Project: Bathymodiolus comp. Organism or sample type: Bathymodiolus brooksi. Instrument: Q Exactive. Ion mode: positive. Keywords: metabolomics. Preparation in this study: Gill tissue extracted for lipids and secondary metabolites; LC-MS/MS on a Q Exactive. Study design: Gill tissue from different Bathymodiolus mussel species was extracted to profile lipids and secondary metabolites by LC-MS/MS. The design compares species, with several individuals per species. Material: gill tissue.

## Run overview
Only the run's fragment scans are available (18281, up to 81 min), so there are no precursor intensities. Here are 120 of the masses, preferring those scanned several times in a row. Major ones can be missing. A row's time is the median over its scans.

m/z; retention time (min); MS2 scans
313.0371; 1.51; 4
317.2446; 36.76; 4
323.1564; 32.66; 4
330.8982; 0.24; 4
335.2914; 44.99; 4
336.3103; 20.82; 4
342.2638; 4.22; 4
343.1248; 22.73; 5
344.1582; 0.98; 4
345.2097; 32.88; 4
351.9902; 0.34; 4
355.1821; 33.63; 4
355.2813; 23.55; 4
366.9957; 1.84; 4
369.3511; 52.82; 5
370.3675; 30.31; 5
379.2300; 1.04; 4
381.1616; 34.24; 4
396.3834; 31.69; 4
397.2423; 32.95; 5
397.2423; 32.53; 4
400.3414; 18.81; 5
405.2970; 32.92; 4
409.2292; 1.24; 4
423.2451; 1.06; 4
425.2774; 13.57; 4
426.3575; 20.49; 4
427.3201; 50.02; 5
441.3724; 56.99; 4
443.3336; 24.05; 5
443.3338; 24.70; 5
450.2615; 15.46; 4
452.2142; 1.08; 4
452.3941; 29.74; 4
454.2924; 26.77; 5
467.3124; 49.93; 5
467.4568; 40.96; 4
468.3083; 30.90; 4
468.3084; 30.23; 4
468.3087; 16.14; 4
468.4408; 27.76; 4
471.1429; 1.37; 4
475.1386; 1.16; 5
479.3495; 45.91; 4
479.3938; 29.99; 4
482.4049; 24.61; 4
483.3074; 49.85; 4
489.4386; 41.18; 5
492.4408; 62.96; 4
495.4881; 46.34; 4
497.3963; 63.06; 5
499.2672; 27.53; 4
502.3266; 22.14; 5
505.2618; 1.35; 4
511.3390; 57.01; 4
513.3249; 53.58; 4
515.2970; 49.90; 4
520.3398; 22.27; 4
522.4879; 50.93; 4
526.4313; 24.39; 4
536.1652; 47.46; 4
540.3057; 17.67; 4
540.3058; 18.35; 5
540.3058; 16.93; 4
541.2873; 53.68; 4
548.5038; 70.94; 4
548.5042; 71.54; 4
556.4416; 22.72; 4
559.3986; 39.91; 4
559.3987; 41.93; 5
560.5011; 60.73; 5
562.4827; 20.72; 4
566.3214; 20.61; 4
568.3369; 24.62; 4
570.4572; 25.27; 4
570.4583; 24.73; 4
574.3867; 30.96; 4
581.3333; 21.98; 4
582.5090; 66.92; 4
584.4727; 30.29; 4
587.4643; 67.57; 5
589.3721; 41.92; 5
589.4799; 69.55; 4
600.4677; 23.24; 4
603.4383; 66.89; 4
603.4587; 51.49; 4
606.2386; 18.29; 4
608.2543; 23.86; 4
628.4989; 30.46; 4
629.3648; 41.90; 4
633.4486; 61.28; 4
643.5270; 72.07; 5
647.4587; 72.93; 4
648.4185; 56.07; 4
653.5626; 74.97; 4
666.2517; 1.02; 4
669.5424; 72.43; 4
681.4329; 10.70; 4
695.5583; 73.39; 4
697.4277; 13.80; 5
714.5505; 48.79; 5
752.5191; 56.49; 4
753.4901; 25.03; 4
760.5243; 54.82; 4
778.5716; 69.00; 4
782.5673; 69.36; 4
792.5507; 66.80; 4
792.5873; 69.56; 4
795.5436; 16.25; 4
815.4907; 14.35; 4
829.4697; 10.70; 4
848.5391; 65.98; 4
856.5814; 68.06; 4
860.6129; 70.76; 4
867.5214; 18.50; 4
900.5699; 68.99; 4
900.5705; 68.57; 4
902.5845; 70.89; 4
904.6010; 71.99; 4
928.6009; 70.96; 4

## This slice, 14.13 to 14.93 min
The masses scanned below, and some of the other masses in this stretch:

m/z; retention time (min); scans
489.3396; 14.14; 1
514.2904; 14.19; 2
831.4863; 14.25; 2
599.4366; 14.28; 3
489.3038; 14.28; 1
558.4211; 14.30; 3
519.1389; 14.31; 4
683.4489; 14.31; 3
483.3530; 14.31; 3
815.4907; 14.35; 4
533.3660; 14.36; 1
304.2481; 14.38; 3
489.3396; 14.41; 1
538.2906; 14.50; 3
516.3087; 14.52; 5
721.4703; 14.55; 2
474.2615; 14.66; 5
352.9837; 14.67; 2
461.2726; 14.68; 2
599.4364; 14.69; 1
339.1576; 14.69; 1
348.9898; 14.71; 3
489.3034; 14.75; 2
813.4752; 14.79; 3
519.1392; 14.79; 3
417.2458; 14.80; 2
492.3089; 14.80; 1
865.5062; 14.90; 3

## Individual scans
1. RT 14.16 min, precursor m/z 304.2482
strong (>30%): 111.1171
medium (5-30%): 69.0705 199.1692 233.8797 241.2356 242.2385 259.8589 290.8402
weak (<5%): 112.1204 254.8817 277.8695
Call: [M+NH4]+ of C16H30O4; best candidate, uncertain: 2,2,4-Trimethyl-1,3-pentadienol diisobutyrate, CC(C)C(=O)OCC(C)(C)C(OC(=O)C(C)C)C(C)C. Estimated probability 0.69.
Assigned peaks:
69.0705 C5H9+
111.1171 C8H15+ (loss of C8H19NO4)
199.1692 C12H23O2+ (loss of C4H11NO2)
Possible structures for C16H30O4 [M+NH4]+ (probability):
2,2,4-Trimethyl-1,3-pentadienol diisobutyrate, CC(C)C(=O)OCC(C)(C)C(OC(=O)C(C)C)C(C)C, p=0.69
(3-butanoyloxy-2,2,4-trimethylpentyl) butanoate, CCCC(=O)OCC(C)(C)C(OC(=O)CCC)C(C)C, p=0.05
something else, p=0.26

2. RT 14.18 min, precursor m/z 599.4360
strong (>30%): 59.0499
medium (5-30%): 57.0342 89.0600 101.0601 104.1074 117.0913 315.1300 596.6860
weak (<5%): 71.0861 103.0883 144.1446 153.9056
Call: Tentatively CC(O)COC(C)COC(C)COC(C)COC(C)COCC(C)OCC(C)OCC(C)OCC(C)OCC(C)O or a related isomer (C30H62O11, [M+H]+). Estimated probability 0.52.
Assigned peaks:
57.0342 C3H5O+
59.0499 C3H7O+
71.0861 C5H11+
89.0600 C4H9O2+
101.0601 C5H9O2+
117.0913 C6H13O2+
315.1300 C11H23O10+

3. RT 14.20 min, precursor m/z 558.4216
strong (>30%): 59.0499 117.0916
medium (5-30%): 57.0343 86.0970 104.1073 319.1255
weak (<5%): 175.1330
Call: [M+NH4]+ of C27H56O10, probably PPG (9), CC(O)COC(C)COC(C)COC(C)COC(C)COC(C)COC(C)COC(C)COC(C)CO. Estimated probability 0.90. Class: Organooxygen compounds.
Assigned peaks:
57.0343 C3H5O+
59.0499 C3H7O+
117.0916 C6H13O2+
175.1330 C9H19O3+
Possible structures for C27H56O10 [M+NH4]+ (probability):
PPG (9), CC(O)COC(C)COC(C)COC(C)COC(C)COC(C)COC(C)COC(C)COC(C)CO, p=0.90
something else, p=0.10

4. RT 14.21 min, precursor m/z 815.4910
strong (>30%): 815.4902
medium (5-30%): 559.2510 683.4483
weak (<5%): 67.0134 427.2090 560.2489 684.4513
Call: Ion C44H72NaO12+, likely [M+Na]+ of C44H72O12; structure open.

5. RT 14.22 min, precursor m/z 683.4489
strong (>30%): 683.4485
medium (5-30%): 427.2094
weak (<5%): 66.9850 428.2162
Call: Ion formula probably C39H64NaO8+. Estimated probability 0.89.
Assigned peaks:
427.2094 C23H32NaO6+
683.4485 C39H64NaO8+ (precursor)
Possible structures for C39H64O8 [M+Na]+ (probability):
CCCCCCCCCCCCCCCC(=O)OC1CCC2(C)C3CCC(=CC(=O)OCC)C(C)C3C(=O)C(O)C2C1(C)C(=O)OC (in silico), p=0.10
something else, p=0.90

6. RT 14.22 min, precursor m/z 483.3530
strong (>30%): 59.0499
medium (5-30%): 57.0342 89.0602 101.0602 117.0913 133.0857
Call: [M+H]+ of C24H50O9; best candidate, uncertain: PPG (8), CC(O)COC(C)COC(C)COC(C)COC(C)COC(C)COC(C)COC(C)CO. Estimated probability 0.57.
Assigned peaks:
57.0342 C3H5O+
59.0499 C3H7O+
89.0602 C4H9O2+
101.0602 C5H9O2+
117.0913 C6H13O2+
133.0857 C6H13O3+
Possible structures for C24H50O9 [M+H]+ (probability):
PPG (8), CC(O)COC(C)COC(C)COC(C)COC(C)COC(C)COC(C)COC(C)CO, p=0.57
something else, p=0.43

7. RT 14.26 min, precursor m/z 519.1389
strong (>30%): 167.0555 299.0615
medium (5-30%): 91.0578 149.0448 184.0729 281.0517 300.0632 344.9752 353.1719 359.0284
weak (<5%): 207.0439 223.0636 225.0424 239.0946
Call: Likely siloxane background ion. Estimated probability 0.95.

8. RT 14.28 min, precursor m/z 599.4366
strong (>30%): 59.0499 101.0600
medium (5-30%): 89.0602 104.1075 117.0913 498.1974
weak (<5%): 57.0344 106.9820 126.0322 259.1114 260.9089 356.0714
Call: Tentatively CC(O)COC(C)COC(C)COC(C)COC(C)COCC(C)OCC(C)OCC(C)OCC(C)OCC(C)O or a related isomer (C30H62O11, [M+H]+). Estimated probability 0.52.
Assigned peaks:
57.0344 C3H5O+
59.0499 C3H7O+
89.0602 C4H9O2+
101.0600 C5H9O2+
117.0913 C6H13O2+

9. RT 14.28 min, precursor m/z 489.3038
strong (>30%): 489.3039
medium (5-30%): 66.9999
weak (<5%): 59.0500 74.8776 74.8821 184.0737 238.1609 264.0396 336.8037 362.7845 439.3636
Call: The ion is C23H46NaO9+. Another ion of the same compound would help confirm this.

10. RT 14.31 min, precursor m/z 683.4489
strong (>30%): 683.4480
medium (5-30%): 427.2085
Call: Ion formula probably C39H64NaO8+.

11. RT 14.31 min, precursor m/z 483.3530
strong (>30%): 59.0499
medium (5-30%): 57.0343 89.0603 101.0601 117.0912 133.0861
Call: [M+H]+ of C24H50O9; best candidate, uncertain: PPG (8), CC(O)COC(C)COC(C)COC(C)COC(C)COC(C)COC(C)COC(C)CO. Estimated probability 0.58.
Assigned peaks:
57.0343 C3H5O+
59.0499 C3H7O+
89.0603 C4H9O2+
101.0601 C5H9O2+
117.0912 C6H13O2+
133.0861 C6H13O3+
Possible structures for C24H50O9 [M+H]+ (probability):
PPG (8), CC(O)COC(C)COC(C)COC(C)COC(C)COC(C)COC(C)COC(C)CO, p=0.58
something else, p=0.42

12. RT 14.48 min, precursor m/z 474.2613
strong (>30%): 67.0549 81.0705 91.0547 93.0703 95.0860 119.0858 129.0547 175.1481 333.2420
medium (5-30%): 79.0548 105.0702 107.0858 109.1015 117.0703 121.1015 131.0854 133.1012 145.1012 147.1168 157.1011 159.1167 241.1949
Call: Level 3: LPE 18:4 | C23H40NO7P | [M+H]+.
Assigned peaks:
67.0549 C5H7+
79.0548 C6H7+
81.0705 C6H9+
91.0547 C7H7+
93.0703 C7H9+
95.0860 C7H11+
105.0702 C8H9+
107.0858 C8H11+
109.1015 C8H13+
117.0703 C9H9+
119.0858 C9H11+
121.1015 C9H13+
129.0547 C6H9O3+
131.0854 C10H11+
133.1012 C10H13+
145.1012 C11H13+
147.1168 C11H15+
157.1011 C12H13+
159.1167 C12H15+
175.1481 C13H19+
241.1949 C18H25+

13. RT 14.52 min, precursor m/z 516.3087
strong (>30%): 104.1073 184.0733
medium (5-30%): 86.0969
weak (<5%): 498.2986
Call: Level 3: LPC 18:4 | C26H46NO7P | [M+H]+.
Assigned peaks:
86.0969 C5H12N+
104.1073 C5H14NO+
184.0733 C5H15NO4P+
498.2986 C26H45NO6P+ (loss of H2O)

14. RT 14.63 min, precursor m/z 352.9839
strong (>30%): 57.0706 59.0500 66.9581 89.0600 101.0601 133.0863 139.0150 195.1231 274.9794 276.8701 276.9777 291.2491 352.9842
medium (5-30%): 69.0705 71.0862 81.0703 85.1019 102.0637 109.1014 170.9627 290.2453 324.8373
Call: Small ions: 133.0863 C6H13O3+, 109.1014 C8H13+, 101.0601 C5H9O2+, 89.0600 C4H9O2+, 85.1019 C6H13+, 81.0703 C6H9+, 71.0862 C5H11+, 69.0705 C5H9+. Possible markers: 133.0863 (polyethylene glycol unit), 89.0600 (polyethylene glycol unit). No formula scored well. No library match.

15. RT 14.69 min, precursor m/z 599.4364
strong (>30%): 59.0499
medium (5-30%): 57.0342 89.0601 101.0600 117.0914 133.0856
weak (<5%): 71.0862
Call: Tentatively CC(O)COC(C)COC(C)COC(C)COC(C)COCC(C)OCC(C)OCC(C)OCC(C)OCC(C)O or a related isomer (C30H62O11, [M+H]+). Estimated probability 0.52.
Assigned peaks:
57.0342 C3H5O+
59.0499 C3H7O+
71.0862 C5H11+
89.0601 C4H9O2+
101.0600 C5H9O2+
117.0914 C6H13O2+
133.0856 C6H13O3+

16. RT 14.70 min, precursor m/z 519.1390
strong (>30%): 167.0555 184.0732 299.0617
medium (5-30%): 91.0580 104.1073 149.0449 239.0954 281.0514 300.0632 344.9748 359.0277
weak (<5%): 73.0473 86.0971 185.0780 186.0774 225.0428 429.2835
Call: Likely siloxane background ion. Estimated probability 0.95.

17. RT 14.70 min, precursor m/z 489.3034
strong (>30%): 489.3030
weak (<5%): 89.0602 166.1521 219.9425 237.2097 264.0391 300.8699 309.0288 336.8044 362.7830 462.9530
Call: The ion is C23H46NaO9+. Another ion of the same compound would help confirm this.

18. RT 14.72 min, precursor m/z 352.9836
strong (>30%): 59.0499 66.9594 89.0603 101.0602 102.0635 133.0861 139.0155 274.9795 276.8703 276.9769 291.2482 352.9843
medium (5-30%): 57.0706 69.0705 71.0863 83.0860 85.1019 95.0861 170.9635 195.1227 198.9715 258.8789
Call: Small ions: 133.0861 C6H13O3+, 101.0602 C5H9O2+, 95.0861 C7H11+, 89.0603 C4H9O2+, 85.1019 C6H13+, 83.0860 C6H11+, 69.0705 C5H9+, 57.0706 C4H9+. Possible markers: 133.0861 (polyethylene glycol unit), 89.0603 (polyethylene glycol unit). No formula scored well. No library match.

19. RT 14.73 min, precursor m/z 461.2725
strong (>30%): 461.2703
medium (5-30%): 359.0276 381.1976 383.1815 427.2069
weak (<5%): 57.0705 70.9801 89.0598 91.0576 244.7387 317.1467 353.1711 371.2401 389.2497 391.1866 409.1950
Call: Likely siloxane background ion. A better scan would help confirm this. Estimated probability 0.93.

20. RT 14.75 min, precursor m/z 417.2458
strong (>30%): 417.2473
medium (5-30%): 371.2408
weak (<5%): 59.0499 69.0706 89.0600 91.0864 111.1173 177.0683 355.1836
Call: Mass differences fit CH2O2 to 371.2408. Formula candidates: C19H38NaO8+ 0.60; C25H37O3S+ 0.29; C17H33N6O6+ 0.11. If right, neutral C19H38O8, [M+Na]+. Assuming C19H38NaO8+: assigned product ions: 371.2408 C18H36NaO6+, 111.1173 C8H15+, 89.0600 C4H9O2+, 69.0706 C5H9+, 59.0499 C3H7O+. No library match.

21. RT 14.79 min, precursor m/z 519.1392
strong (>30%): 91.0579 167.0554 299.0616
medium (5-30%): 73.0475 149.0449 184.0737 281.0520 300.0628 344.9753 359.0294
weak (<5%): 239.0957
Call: Likely siloxane background ion. Estimated probability 0.95.

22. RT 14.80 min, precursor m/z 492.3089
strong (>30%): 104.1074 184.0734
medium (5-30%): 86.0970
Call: Level 3: LPC 16:2 | C24H46NO7P | [M+H]+.
Assigned peaks:
86.0970 C5H12N+
104.1074 C5H14NO+
184.0734 C5H15NO4P+

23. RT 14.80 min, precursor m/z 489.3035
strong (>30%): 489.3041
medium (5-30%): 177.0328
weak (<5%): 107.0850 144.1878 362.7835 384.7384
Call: The ion is C23H46NaO9+. Another ion of the same compound would help confirm this.

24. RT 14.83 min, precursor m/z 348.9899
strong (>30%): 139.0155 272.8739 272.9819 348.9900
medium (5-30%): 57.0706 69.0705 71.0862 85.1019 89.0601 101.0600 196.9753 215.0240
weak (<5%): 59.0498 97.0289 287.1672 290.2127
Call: Likely Tris(1-chloro-2-propyl)phosphate, CC(CCl)OP(=O)(OC(C)CCl)OC(C)CCl or a close isomer (C9H18Cl3O4P, [M+Na]+). Estimated probability 0.81.
Assigned peaks:
57.0706 C4H9+
59.0498 C3H7O+
69.0705 C5H9+
71.0862 C5H11+
85.1019 C6H13+
272.9819 C6H13Cl2NaO4P+ (loss of C3H5Cl)
348.9900 C9H18Cl3NaO4P+ (precursor)
Possible structures for C9H18Cl3O4P [M+Na]+ (probability):
Tris(1-chloro-2-propyl)phosphate, CC(CCl)OP(=O)(OC(C)CCl)OC(C)CCl, p=0.47
Tris(3-chloropropyl) phosphate, O=P(OCCCCl)(OCCCCl)OCCCCl, p=0.09
Tris(2-chloropropyl) phosphate, CC(Cl)COP(=O)(OCC(C)Cl)OCC(C)Cl, p=0.06
bis(1-chloropropan-2-yl) 2-chloropropyl phosphate, CC(Cl)COP(=O)(OC(C)CCl)OC(C)CCl, p=0.05
something else, p=0.33

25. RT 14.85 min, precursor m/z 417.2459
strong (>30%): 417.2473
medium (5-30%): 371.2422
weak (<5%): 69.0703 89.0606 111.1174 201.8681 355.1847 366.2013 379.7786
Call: Mass differences fit CH2O2 to 371.2422. Small ions: 111.1174 C8H15+, 69.0703 C5H9+. No formula scored well. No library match.

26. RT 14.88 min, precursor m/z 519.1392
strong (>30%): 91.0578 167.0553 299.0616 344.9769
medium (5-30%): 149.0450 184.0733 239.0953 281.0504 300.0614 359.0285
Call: Likely siloxane background ion. Estimated probability 0.95.

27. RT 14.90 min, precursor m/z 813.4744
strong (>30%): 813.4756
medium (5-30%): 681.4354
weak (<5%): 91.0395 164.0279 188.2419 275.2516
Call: Mass differences fit C5H8O4 to 681.4354. Small ions: 91.0395 C3H7O3+. No formula scored well. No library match.

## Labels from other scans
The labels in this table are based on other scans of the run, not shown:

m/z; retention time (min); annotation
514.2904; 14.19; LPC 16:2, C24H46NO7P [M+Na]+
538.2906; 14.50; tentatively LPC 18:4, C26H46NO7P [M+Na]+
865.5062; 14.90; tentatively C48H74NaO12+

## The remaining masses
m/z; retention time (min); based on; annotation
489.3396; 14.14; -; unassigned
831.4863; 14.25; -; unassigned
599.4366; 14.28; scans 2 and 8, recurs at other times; tentatively CC(O)COC(C)COC(C)COC(C)COC(C)COCC(C)OCC(C)OCC(C)OCC(C)OCC(C)O or an isomer, C30H62O11 [M+H]+, usually a lab contaminant (perhaps background, or a peak's tail)
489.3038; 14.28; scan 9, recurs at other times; probably C23H46NaO9+ (perhaps background, or a peak's tail)
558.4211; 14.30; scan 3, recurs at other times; likely PPG (9), C27H56O10 [M+NH4]+, usually a lab contaminant (perhaps background, or a peak's tail)
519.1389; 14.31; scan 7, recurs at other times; probably a siloxane background ion (perhaps background, or a peak's tail)
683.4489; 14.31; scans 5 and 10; tentatively C39H64NaO8+
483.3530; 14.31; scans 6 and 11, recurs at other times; tentatively PPG (8), C24H50O9 [M+H]+, usually a lab contaminant (perhaps background, or a peak's tail)
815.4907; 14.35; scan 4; probably C44H72O12 [M+Na]+
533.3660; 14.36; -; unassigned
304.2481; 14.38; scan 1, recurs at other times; tentatively 2,2,4-Trimethyl-1,3-pentadienol diisobutyrate, C16H30O4 [M+NH4]+, usually a lab contaminant (perhaps background, or a peak's tail)
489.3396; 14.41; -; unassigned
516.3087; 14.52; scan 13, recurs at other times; LPC 18:4, C26H46NO7P [M+H]+ (perhaps background, or a peak's tail)
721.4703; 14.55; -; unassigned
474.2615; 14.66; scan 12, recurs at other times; LPE 18:4, C23H40NO7P [M+H]+ (perhaps background, or a peak's tail)
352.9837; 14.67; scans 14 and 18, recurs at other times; unassigned (perhaps background, or a peak's tail)
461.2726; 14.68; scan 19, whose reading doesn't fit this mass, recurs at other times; unassigned (perhaps background, or a peak's tail)
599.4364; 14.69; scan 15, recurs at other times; tentatively CC(O)COC(C)COC(C)COC(C)COC(C)COCC(C)OCC(C)OCC(C)OCC(C)OCC(C)O or an isomer, C30H62O11 [M+H]+, usually a lab contaminant (perhaps background, or a peak's tail)
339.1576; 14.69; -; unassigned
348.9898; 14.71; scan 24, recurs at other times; likely Tris(1-chloro-2-propyl)phosphate or an isomer, C9H18Cl3O4P [M+Na]+, usually a lab contaminant (perhaps background, or a peak's tail)
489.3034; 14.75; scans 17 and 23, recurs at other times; probably C23H46NaO9+ (perhaps background, or a peak's tail)
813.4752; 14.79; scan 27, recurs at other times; unassigned (perhaps background, or a peak's tail)
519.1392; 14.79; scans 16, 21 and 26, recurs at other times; probably a siloxane background ion (perhaps background, or a peak's tail)
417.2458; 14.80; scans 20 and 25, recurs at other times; unassigned (perhaps background, or a peak's tail)
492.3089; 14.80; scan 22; LPC 16:2, C24H46NO7P [M+H]+